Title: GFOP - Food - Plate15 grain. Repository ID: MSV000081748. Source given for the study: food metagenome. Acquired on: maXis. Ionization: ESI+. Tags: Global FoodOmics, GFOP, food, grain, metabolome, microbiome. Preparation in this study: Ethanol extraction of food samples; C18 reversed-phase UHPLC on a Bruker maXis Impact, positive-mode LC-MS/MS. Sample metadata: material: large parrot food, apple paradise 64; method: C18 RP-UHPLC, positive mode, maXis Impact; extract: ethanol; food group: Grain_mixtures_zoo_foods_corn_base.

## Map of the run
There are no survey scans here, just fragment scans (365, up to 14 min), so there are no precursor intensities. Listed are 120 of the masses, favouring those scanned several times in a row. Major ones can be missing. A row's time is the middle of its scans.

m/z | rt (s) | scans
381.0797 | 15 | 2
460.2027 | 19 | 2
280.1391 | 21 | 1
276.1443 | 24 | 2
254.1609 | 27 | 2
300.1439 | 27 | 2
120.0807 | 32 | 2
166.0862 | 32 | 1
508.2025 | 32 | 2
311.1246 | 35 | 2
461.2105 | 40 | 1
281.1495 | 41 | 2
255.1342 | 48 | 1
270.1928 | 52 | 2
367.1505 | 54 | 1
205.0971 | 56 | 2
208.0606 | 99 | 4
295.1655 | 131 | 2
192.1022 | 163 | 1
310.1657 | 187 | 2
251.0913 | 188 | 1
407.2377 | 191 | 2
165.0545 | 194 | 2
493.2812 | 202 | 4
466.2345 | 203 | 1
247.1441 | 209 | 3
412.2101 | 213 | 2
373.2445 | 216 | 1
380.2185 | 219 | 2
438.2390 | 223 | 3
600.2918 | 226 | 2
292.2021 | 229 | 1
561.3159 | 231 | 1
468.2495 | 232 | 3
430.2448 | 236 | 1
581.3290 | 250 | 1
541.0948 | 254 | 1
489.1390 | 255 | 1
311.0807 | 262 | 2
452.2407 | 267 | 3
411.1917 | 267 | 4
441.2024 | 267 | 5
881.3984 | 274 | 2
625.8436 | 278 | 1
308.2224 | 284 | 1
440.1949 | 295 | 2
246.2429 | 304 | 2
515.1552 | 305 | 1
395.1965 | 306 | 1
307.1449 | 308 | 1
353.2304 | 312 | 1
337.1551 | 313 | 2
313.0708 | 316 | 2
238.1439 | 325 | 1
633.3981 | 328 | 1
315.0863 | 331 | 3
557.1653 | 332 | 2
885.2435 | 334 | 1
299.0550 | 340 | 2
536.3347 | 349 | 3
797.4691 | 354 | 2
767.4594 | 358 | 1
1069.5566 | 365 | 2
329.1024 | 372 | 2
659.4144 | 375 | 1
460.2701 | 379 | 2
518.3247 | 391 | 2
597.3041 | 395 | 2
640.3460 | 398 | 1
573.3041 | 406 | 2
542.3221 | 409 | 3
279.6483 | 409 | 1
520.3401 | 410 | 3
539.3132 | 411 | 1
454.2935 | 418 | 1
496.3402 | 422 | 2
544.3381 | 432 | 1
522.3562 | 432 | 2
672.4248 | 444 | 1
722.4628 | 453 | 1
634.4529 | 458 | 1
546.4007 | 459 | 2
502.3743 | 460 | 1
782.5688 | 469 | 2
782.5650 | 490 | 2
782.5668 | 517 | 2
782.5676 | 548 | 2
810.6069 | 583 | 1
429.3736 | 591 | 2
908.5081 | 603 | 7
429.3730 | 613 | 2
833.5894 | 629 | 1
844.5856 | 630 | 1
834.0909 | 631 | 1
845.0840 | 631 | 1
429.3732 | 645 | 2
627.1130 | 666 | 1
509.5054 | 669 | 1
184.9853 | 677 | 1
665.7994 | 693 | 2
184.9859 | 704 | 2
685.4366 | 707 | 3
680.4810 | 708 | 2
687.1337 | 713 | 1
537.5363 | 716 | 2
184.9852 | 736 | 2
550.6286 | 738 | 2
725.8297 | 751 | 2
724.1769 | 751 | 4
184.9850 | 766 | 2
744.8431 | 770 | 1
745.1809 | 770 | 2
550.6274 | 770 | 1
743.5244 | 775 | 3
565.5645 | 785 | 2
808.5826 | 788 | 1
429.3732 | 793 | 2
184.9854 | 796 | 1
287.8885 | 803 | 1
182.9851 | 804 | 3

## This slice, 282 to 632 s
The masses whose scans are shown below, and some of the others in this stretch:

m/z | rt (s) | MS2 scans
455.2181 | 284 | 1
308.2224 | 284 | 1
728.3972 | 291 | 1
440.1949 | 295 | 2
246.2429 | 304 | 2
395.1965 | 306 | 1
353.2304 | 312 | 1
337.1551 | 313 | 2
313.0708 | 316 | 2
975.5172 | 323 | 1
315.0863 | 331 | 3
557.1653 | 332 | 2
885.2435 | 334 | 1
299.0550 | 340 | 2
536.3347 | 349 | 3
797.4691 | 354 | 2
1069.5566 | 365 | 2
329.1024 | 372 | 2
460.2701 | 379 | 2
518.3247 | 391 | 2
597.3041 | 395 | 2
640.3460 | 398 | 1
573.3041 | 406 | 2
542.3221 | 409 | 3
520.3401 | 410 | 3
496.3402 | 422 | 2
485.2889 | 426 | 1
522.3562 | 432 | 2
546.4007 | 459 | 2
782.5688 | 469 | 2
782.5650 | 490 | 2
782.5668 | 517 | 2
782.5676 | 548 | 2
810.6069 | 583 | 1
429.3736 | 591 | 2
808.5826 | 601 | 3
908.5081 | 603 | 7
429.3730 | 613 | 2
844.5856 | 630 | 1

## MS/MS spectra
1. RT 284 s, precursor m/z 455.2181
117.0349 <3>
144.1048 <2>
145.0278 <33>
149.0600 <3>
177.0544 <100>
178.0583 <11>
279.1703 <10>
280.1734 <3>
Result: Fragment formulas: 279.1703 C15H23N2O3+, 177.0544 C10H9O3+, 145.0278 C9H5O2+. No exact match. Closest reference: Diferuloyl putrescine, COc1cc(C=CC(=O)NCCCCNC(=O)C=Cc2ccc(O)c(OC)c2)ccc1O ([M+H]+ 441.2020), shifted by +14.0157 (+CH2). 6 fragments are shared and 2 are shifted. Ion C25H31N2O6+, neutral C25H30N2O6. Suggests one more CH2 (methylated form or homolog). The formula is firmer than the structure.

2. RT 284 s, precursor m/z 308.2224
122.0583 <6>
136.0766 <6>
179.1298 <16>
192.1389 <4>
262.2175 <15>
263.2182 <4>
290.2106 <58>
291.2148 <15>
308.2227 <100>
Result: Likely formula C18H29NO3 ([M+H]+, ion C18H30NO3+). Confidence 1.00. Likely class: Pyridines and derivatives.

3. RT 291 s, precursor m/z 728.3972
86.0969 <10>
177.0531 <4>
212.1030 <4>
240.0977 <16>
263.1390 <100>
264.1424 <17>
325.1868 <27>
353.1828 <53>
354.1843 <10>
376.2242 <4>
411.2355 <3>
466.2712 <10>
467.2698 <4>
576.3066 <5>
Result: Fragments: 576.3066 C33H42N3O6+, 263.1390 C14H19N2O3+, 240.0977 C10H14N3O4+, 86.0969 C5H12N+. Likely formula C36H53N7O9 ([M+H]+, ion C36H54N7O9+). Confidence 0.95. Likely class: Polypeptides.
Chance of each structure for C36H53N7O9 [M+H]+:
  CCC(C)C(NC(=O)C(CCC(N)=O)NC(=O)C1CCC(=O)N1)C(=O)NC(C(=O)N1CCCC1C(=O)NC(Cc1ccccc1)C(=O)O)C(C)CC (in silico) 10%
  not listed 90%

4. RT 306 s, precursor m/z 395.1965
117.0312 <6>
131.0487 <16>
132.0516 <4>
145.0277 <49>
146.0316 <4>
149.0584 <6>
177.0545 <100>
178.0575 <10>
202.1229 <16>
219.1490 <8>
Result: Peaks explained: 202.1229 C13H16NO+, 177.0545 C10H9O3+, 145.0277 C9H5O2+, 131.0487 C9H7O+. Likely formula C23H26N2O4 ([M+H]+, ion C23H27N2O4+). Confidence 1.00. Likely class: Cinnamic acids and derivatives.
Chance of each structure for C23H26N2O4 [M+H]+:
  COc1cc(C=CC(=O)N(CCCCN)C(=O)C=Cc2ccccc2)ccc1O (in silico) 9%
  COc1cc(C=CC(O)=NCCCCNC(=O)C=Cc2ccccc2)ccc1O (in silico) 5%
  not listed 86%

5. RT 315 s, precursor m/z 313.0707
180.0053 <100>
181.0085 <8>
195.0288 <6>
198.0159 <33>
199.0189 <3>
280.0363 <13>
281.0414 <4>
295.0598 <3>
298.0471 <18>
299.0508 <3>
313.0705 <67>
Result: Likely formula C17H12O6 ([M+H]+, ion C17H13O6+). Confidence 1.00.
Chance of each structure for C17H12O6 [M+H]+:
  Betavulgarin, COc1c2c(cc3occ(-c4ccccc4O)c(=O)c13)OCO2 49%
  not listed 51%

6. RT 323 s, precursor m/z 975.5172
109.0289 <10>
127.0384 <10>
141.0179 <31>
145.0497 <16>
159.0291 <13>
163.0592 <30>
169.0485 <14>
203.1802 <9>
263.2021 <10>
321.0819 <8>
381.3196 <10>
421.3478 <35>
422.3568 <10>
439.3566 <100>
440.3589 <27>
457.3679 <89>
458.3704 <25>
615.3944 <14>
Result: Likely formula C48H78O20 ([M+H]+, ion C48H79O20+). Confidence 0.96.

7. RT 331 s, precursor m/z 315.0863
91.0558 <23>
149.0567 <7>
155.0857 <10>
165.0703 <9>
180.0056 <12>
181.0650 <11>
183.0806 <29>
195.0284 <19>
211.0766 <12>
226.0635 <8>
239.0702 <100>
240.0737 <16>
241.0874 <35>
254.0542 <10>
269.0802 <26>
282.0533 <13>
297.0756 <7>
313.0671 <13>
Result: Likely formula C17H14O6 ([M+H]+, ion C17H15O6+). Confidence 0.96.
Chance of each structure for C17H14O6 [M+H]+:
  3-hydroxy-5-methoxy-6,7- methylenedioxyflavanone, COc1c2c(cc3c1C(=O)C(O)C(c1ccccc1)O3)OCO2 13%
  not listed 87%

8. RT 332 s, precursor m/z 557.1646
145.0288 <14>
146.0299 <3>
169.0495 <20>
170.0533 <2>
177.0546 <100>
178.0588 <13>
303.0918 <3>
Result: Fragments: 177.0546 C10H9O3+, 169.0495 C8H9O4+, 145.0288 C9H5O2+. Composition C28H29O12+; not identified further. Confidence 0.91. Likely class: Cinnamic acids and derivatives.

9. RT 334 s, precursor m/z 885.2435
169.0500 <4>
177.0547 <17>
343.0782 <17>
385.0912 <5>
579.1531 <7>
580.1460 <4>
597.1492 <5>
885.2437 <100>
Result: COc1cc(C=CC(=O)OCC2OC(COC(C)=O)(OC3OC(COC(C)=O)C(OC(C)=O)C(O)C3OC(C)=O)C(OC(=O)C=Cc3ccc(O)c(OC)c3)C2O)ccc1O or a close isomer (C40H46O21, [M+Na]+). Confidence 0.95. Likely class: Carboxylic acids and derivatives.
Chance of each structure for C40H46O21 [M+Na]+:
  COc1cc(C=CC(=O)OCC2OC(COC(C)=O)(OC3OC(COC(C)=O)C(OC(C)=O)C(O)C3OC(C)=O)C(OC(=O)C=Cc3ccc(O)c(OC)c3)C2O)ccc1O 17%
  COc1cc(C=CC(=O)OCC2OC(COC(C)=O)(OC3OC(COC(C)=O)C(O)C(OC(C)=O)C3OC(C)=O)C(OC(=O)C=Cc3ccc(O)c(OC)c3)C2O)ccc1O 10%
  COc1cc(C=CC(=O)OCC2OC(COC(C)=O)(OC3OC(COC(C)=O)C(OC(C)=O)C(OC(C)=O)C3O)C(OC(=O)C=Cc3ccc(O)c(OC)c3)C2O)ccc1O 6%
  COc1cc(C=CC(=O)OCC2OC(CO)(OC3OC(COC(C)=O)C(OC(C)=O)C(O)C3OC(C)=O)C(OC(=O)C=Cc3ccc(OC(C)=O)c(OC)c3)C2O)ccc1O (in silico) 4%
  not listed 63%

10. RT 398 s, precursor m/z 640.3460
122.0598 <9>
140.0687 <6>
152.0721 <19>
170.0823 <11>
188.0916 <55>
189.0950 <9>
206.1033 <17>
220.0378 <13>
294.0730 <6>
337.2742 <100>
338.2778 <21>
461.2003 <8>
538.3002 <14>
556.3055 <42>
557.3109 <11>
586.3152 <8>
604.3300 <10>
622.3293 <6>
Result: Likely formula C29H54NO12P ([M+H]+, ion C29H55NO12P+). Confidence 0.97. Likely class: Glycerophospholipids.
Chance of each structure for C29H54NO12P [M+H]+:
  CCCCCC=CCC=CCCCCCCCC(=O)OCC(O)COP(=O)(O)OCCNCC1(O)OCC(O)C(O)C1O 44%
  CCCCCC=CCC=CCCCCCCCC(=O)OC(CO)COP(=O)(O)OCCNCC1(O)OCC(O)C(O)C1O 27%
  Hexosyl LPE 18:2, CCCCCC=CCC=CCCCCCCCC(=O)OC(CO)COP(=O)(O)OCCNC1OC(CO)C(O)C(O)C1O 6%
  not listed 23%

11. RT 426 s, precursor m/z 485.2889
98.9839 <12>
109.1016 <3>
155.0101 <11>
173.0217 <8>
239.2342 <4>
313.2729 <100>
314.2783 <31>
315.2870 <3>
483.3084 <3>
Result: LPG 16:0, C22H45O9P, [M+H]+ (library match). Class: lysophosphatidylglycerol.

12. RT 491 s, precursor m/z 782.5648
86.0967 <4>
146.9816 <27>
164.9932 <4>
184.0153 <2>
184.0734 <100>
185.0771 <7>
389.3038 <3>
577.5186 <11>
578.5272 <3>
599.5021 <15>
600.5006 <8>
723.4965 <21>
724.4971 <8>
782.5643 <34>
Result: Composition C42H82NNaO8P+; not identified further. Confidence 0.97. Likely class: Glycerophospholipids.

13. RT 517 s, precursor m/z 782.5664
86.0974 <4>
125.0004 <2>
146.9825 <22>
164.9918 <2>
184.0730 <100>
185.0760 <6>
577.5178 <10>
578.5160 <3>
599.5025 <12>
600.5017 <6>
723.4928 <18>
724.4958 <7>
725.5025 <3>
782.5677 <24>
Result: Composition C42H82NNaO8P+; not identified further. Confidence 0.97. Likely class: Glycerophospholipids.

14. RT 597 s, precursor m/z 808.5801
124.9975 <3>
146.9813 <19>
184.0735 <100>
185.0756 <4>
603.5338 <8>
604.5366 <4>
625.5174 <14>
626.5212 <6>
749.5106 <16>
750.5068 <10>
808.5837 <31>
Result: Fragments: 749.5106 C41H75NaO8P+, 146.9813 C2H5NaO4P+. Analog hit: PC 36:1 | [M+Na]+ | delta -2.0157 | -H2. (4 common, 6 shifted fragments) Likely C44H84NO8P, observed as [M+Na]+. Most simply two fewer hydrogens (one more ring or double bond), position undetermined. Treat the relationship as a lead only.

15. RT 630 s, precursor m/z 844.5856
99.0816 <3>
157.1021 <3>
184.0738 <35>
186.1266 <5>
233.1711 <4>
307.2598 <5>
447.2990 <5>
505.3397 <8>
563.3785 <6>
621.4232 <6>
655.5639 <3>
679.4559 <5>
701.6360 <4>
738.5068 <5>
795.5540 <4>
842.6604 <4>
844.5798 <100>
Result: Peaks explained: 738.5068 C41H73NO8P+, 184.0738 C5H15NO4P+. Level 4: C49H83NO8P+.

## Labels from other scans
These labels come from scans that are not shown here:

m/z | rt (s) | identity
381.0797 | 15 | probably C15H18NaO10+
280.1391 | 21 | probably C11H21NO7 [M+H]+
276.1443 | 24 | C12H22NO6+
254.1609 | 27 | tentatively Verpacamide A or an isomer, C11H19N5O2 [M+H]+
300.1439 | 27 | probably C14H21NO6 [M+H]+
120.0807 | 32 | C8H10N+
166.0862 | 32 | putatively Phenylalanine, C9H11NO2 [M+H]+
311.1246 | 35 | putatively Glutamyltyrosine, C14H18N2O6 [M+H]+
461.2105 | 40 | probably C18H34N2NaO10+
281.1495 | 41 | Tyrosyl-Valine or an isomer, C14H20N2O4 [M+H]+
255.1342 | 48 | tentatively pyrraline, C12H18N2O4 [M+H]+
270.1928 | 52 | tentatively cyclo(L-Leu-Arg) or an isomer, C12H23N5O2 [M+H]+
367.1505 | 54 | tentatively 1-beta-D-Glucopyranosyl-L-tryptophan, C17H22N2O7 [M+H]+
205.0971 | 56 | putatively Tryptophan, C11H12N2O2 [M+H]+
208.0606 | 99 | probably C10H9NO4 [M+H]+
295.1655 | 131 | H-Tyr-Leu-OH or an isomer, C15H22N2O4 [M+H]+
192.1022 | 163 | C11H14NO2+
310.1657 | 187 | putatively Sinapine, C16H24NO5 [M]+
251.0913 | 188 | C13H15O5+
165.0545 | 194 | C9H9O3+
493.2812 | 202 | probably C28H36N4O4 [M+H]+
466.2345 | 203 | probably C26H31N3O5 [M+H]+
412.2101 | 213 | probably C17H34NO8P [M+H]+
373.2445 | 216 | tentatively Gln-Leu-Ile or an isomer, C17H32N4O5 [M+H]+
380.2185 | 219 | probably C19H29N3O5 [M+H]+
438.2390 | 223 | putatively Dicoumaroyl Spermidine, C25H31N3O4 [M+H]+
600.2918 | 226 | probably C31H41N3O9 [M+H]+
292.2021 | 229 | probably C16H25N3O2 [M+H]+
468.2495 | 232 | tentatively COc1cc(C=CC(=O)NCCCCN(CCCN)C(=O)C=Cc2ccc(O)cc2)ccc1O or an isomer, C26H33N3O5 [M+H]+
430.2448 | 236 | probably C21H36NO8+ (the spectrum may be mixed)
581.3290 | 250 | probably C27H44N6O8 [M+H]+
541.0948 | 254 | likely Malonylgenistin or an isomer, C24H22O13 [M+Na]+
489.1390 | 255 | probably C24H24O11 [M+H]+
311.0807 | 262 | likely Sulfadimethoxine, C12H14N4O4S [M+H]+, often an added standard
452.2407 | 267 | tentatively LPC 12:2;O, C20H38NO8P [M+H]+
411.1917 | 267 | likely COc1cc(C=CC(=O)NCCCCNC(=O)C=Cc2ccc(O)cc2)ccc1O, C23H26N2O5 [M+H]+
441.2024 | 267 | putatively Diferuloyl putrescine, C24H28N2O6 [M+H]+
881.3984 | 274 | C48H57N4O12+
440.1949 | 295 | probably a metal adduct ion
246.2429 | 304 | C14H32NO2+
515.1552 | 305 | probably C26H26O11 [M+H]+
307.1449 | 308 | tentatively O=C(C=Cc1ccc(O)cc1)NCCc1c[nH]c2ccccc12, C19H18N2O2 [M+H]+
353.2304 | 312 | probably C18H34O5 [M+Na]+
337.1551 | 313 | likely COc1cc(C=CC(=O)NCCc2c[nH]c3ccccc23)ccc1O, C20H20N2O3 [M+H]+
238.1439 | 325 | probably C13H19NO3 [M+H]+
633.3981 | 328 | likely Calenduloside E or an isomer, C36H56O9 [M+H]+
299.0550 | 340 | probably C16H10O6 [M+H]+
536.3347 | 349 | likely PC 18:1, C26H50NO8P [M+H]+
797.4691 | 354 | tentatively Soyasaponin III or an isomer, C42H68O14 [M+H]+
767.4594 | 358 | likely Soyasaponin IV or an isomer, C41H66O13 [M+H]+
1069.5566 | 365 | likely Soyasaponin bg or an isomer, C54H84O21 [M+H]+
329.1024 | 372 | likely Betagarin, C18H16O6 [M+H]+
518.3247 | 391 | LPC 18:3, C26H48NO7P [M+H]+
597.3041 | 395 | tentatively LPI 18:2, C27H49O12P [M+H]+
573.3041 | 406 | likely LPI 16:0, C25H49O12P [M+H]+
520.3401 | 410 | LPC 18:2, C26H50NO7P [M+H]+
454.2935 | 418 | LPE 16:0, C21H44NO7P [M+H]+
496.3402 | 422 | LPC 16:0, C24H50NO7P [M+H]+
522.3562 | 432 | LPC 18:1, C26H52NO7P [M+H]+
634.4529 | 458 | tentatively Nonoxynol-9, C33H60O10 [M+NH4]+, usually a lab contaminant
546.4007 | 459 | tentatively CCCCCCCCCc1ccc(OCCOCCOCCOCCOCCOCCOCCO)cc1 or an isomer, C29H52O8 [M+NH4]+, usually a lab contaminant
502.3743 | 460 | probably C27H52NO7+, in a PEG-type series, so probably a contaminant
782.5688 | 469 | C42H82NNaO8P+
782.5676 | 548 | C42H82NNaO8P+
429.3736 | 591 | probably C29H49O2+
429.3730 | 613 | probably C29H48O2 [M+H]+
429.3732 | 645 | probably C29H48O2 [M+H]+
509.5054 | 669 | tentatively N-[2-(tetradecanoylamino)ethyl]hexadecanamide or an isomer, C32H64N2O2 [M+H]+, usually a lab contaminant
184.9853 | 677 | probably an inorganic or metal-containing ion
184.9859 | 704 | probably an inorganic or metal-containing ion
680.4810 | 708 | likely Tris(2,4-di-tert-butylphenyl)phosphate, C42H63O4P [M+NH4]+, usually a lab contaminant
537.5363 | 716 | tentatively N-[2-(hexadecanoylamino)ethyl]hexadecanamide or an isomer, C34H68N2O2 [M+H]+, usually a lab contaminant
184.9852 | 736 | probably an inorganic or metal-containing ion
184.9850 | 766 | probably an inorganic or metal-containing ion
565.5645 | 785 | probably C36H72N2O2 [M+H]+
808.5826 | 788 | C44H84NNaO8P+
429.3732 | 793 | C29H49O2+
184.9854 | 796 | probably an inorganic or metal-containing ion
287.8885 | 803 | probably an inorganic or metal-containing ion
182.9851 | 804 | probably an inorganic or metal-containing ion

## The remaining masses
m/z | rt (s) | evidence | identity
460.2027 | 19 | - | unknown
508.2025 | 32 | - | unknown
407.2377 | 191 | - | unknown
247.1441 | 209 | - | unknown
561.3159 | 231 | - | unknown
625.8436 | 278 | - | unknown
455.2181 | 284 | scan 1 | probably C25H30N2O6 [M+H]+
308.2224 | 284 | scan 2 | probably C18H29NO3 [M+H]+
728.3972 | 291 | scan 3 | probably C36H53N7O9 [M+H]+
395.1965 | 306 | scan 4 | probably C23H26N2O4 [M+H]+
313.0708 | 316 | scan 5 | probably C17H12O6 [M+H]+
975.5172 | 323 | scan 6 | probably C48H78O20 [M+H]+
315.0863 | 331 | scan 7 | probably C17H14O6 [M+H]+
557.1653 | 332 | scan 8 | C28H29O12+
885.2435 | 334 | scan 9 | COc1cc(C=CC(=O)OCC2OC(COC(C)=O)(OC3OC(COC(C)=O)C(OC(C)=O)C(O)C3OC(C)=O)C(OC(=O)C=Cc3ccc(O)c(OC)c3)C2O)ccc1O or an isomer, C40H46O21 [M+Na]+
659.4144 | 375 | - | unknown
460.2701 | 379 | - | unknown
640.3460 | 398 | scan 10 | probably C29H54NO12P [M+H]+
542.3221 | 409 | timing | probably [M+Na]+ of the molecule that gives 520.3401 (LPC 18:2)
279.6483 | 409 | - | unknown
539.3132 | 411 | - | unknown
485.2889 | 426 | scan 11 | putatively LPG 16:0, C22H45O9P [M+H]+
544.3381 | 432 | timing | probably [M+Na]+ of the molecule that gives 522.3562 (LPC 18:1)
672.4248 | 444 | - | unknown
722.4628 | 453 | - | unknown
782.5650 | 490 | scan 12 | C42H82NNaO8P+
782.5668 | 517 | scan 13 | C42H82NNaO8P+
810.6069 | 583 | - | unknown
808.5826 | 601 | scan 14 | probably C44H84NO8P [M+Na]+
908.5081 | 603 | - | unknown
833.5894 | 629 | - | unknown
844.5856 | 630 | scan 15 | C49H83NO8P+
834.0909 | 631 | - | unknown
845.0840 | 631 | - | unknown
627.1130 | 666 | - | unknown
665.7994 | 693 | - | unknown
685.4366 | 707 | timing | probably [M+Na]+ of the molecule that gives 680.4810 (likely Tris(2,4-di-tert-butylphenyl)phosphate), usually a lab contaminant
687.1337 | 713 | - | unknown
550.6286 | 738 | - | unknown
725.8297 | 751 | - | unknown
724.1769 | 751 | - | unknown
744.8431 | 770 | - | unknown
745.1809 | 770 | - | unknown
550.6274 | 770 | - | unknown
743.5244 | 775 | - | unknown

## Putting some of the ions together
- At 410 s, 2 masses probably come from one molecule, LPC 18:2 (C26H50NO7P): 520.3401 [M+H]+ and 542.3221 [M+Na]+.
- At 432 s, 2 masses probably come from one molecule, LPC 18:1 (C26H52NO7P): 522.3562 [M+H]+ and 544.3381 [M+Na]+.
- At 708 s, 2 masses probably come from one molecule, likely Tris(2,4-di-tert-butylphenyl)phosphate (C42H63O4P), usually a lab contaminant: 680.4810 [M+NH4]+ and 685.4366 [M+Na]+.